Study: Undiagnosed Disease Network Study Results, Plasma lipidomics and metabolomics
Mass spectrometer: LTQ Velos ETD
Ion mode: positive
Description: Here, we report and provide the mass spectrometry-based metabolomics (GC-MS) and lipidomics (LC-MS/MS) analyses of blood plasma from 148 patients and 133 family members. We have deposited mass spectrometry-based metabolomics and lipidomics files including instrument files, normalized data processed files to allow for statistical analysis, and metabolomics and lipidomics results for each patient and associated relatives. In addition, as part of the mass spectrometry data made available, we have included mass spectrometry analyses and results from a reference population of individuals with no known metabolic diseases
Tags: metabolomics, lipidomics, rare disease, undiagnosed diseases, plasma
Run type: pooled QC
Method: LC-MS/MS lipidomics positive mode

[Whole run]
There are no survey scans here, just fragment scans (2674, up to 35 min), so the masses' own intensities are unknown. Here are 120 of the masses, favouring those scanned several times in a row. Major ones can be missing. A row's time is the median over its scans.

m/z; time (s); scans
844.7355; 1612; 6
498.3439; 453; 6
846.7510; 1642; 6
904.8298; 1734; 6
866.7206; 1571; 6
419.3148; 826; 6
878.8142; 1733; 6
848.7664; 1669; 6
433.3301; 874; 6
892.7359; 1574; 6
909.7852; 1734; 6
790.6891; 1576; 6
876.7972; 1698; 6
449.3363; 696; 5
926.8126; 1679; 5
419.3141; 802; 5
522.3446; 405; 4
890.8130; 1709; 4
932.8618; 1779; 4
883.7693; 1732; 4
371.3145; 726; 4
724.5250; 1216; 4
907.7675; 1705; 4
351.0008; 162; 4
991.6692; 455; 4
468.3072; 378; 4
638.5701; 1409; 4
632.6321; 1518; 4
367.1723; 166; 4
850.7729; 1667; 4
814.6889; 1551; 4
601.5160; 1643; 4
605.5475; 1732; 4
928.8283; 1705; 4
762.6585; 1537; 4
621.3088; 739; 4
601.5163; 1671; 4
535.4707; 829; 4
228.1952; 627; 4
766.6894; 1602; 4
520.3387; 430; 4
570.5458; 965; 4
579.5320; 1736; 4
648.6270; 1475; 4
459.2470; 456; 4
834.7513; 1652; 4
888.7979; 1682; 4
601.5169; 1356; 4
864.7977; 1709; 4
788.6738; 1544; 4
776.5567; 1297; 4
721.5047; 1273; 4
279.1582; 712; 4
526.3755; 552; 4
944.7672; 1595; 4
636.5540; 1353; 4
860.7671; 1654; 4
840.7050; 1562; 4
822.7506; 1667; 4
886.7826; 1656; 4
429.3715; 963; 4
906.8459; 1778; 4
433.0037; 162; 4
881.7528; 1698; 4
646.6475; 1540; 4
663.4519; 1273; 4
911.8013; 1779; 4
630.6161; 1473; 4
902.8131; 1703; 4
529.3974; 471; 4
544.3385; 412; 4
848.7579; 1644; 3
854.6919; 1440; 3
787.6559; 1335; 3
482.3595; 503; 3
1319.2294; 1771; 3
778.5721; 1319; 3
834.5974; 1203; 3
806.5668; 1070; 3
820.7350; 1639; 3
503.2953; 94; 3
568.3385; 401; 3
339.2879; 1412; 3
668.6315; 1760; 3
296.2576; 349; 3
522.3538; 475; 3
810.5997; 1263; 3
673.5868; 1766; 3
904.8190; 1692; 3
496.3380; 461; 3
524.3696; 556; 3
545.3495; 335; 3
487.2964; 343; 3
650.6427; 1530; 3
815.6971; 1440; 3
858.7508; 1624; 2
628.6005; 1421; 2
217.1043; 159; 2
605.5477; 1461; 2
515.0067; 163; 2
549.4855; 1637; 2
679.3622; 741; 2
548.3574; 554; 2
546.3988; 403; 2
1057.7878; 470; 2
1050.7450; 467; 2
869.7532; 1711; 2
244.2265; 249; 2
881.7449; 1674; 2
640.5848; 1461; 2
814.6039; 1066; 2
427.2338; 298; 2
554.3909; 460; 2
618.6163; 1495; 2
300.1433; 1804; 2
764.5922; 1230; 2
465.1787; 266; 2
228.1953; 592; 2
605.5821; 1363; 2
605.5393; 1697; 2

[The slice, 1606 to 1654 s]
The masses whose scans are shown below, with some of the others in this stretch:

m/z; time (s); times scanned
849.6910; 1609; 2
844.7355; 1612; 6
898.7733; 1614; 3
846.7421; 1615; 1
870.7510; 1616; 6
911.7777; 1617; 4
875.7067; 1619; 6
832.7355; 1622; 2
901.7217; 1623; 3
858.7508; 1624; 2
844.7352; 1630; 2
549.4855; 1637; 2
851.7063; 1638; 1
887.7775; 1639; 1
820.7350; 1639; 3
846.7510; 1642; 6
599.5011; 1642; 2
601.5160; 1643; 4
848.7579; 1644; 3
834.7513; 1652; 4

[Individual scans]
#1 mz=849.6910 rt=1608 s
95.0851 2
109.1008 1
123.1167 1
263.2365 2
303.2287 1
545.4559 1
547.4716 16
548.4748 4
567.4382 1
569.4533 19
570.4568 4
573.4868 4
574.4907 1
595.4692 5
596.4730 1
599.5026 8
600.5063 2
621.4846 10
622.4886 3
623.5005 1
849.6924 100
Ion formula probably C53H94NaO6+.
Fragment ions:
  849.6924 C53H94NaO6+ (precursor)
  621.4846 C39H66NaO4+
  599.5026 C39H67O4+
  573.4868 C37H65O4+
  547.4716 C35H63O4+
  545.4559 C35H61O4+
  303.2287 C18H32NaO2+
  263.2365 C18H31O+
  123.1167 C9H15+
  109.1008 C8H13+
  95.0851 C7H11+

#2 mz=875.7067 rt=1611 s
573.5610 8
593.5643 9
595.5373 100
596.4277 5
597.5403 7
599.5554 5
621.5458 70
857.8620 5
Ion formula C55H96NaO6+; adduct and structure open. This scan alone may not settle the call.

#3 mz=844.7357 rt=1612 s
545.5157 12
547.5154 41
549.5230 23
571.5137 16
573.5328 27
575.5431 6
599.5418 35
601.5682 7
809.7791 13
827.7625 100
Ion formula probably C53H98NO6+.

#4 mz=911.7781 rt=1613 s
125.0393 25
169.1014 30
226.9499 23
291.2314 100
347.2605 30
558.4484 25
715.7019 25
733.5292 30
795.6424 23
Ion formula probably C57H103N2O6+. This ion alone may not settle the call. Confidence 0.73.
Fragment ions:
  558.4484 C35H60NO4+
  347.2605 C25H33N+•
  291.2314 C19H31O2+
  169.1014 C13H13+

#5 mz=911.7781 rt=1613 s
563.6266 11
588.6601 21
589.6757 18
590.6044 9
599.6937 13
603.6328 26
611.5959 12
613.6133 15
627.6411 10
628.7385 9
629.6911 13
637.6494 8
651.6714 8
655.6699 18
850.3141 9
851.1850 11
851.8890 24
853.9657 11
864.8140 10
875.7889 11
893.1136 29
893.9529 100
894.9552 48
Ion formula probably C57H103N2O6+. This ion alone may not settle the call.

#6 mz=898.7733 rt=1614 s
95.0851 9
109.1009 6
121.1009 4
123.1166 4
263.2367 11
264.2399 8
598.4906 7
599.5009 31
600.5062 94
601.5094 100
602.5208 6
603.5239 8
Ion formula C57H102NO6+; adduct and structure open. The selected precursor is its M+2 isotope peak.

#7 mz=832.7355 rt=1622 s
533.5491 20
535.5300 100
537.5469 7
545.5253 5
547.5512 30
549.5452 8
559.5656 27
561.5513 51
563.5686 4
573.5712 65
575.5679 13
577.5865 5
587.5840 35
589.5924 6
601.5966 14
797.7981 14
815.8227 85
Ion formula probably C52H98NO6+.

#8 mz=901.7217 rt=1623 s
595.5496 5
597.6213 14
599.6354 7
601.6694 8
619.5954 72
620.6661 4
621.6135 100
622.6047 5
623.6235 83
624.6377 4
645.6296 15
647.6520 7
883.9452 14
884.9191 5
Ion formula C57H98NaO6+; adduct and structure open. This scan alone may not settle the call.

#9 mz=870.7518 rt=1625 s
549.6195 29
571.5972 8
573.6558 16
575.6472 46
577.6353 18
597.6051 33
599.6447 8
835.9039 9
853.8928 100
Ion formula probably C55H100NO6+.

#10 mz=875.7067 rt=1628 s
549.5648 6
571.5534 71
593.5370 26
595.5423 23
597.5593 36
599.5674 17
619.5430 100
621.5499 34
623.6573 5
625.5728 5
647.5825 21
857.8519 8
Ion formula C55H96NaO6+; adduct and structure open. This scan alone may not settle the call.

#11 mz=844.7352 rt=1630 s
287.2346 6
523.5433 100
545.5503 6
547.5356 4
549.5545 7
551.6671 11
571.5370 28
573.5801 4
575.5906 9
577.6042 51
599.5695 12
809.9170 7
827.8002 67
Ion formula C53H98NO6+; adduct and structure open. This scan alone may not settle the call.

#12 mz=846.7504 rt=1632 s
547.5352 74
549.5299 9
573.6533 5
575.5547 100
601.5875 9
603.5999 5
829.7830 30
Ion formula C53H100NO6+; adduct and structure open. This scan alone may not settle the call. Some main peaks are unassigned, so the spectrum may be mixed.

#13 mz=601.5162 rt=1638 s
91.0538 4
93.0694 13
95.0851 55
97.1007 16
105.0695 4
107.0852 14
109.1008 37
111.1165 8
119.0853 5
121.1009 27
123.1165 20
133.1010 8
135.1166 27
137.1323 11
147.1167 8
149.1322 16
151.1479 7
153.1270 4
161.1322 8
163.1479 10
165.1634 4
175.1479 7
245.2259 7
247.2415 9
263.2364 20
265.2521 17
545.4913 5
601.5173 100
Ion formula probably C39H69O4+. Confidence 0.85.
Fragment ions:
  601.5173 C39H69O4+ (precursor)
  545.4913 C36H65O3+
  265.2521 C18H33O+
  263.2364 C18H31O+
  247.2415 C18H31+
  245.2259 C18H29+
  175.1479 C13H19+
  165.1634 C12H21+
  163.1479 C12H19+
  161.1322 C12H17+
  153.1270 C10H17O+
  151.1479 C11H19+
  149.1322 C11H17+
  147.1167 C11H15+
  137.1323 C10H17+
  135.1166 C10H15+
  133.1010 C10H13+
  123.1165 C9H15+
  121.1009 C9H13+
  119.0853 C9H11+
  111.1165 C8H15+
  109.1008 C8H13+
  107.0852 C8H11+
  105.0695 C8H9+
  97.1007 C7H13+
  95.0851 C7H11+
  93.0694 C7H9+
  91.0538 C7H7+

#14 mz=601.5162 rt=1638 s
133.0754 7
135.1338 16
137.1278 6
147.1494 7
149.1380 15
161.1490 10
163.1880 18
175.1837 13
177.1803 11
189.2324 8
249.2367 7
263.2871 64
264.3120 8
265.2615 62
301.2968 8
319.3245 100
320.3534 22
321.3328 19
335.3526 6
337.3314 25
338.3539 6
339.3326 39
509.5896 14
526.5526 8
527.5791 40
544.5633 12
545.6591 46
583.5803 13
Ion formula probably C39H69O4+. This scan alone may not settle the call. Some main peaks are unassigned, so the spectrum may be mixed.

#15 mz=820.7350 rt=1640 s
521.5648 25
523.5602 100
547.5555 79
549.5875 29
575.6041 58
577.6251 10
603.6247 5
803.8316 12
Ion formula C51H98NO6+; adduct and structure open. This scan alone may not settle the call.

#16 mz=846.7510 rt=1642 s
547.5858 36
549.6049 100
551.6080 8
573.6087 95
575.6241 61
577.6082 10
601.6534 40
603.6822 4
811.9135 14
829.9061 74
Ion formula C53H100NO6+; adduct and structure open. This scan alone may not settle the call.

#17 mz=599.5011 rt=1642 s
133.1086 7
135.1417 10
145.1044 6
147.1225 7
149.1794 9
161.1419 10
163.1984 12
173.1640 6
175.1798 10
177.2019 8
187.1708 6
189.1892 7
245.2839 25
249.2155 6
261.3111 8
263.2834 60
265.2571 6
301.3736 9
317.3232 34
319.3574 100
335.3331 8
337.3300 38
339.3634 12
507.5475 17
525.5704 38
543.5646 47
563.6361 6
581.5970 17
Ion formula probably C39H67O4+. Some main peaks are unassigned, so the spectrum may be mixed.

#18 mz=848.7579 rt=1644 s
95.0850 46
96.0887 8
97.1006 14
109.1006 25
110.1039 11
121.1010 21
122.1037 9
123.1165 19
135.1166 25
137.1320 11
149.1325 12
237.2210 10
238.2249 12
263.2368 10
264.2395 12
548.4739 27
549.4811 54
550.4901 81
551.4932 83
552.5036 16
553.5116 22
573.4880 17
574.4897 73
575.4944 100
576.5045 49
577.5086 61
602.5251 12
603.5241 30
Ion formula C53H100NO6+; adduct and structure open. The selected precursor is its M+2 isotope peak.

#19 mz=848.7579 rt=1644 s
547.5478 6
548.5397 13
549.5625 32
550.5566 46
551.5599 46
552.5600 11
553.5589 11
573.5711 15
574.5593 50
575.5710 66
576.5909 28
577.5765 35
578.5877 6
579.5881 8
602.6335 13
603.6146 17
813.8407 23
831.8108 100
Ion formula probably C53H100NO6+. The selected precursor is its M+2 isotope peak.

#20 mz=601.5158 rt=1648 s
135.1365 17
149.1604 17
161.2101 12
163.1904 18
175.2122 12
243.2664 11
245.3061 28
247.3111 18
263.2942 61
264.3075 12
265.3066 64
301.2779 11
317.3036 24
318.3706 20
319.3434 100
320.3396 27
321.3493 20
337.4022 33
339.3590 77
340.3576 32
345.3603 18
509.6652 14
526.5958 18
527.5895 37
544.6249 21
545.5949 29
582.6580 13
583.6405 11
Ion formula probably C39H69O4+. This scan alone may not settle the call.

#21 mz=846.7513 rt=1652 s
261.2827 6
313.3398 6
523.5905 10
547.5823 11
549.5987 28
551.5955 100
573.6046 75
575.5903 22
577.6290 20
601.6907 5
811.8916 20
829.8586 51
Ion formula probably C53H100NO6+.

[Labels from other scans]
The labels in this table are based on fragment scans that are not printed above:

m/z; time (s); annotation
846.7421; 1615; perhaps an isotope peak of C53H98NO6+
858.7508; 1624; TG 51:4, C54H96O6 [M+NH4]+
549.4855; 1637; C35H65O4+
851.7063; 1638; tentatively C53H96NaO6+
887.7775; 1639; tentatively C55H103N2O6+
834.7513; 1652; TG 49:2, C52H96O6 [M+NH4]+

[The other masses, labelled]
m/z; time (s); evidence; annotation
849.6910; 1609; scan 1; tentatively C53H94NaO6+
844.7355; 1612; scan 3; tentatively C53H98NO6+
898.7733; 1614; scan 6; perhaps an isotope peak of C57H102NO6+
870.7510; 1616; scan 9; tentatively C55H100NO6+
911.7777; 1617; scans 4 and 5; tentatively C57H103N2O6+
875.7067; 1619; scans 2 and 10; probably C55H96NaO6+
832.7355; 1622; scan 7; tentatively C52H98NO6+
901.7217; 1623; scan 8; probably C57H98NaO6+
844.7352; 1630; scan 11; probably C53H98NO6+
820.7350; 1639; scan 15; probably C51H98NO6+
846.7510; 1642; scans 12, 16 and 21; probably C53H100NO6+ (the spectrum may be mixed)
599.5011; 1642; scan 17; tentatively C39H67O4+ (the spectrum may be mixed)
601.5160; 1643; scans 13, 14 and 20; tentatively C39H69O4+
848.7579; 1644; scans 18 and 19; perhaps an isotope peak of C53H100NO6+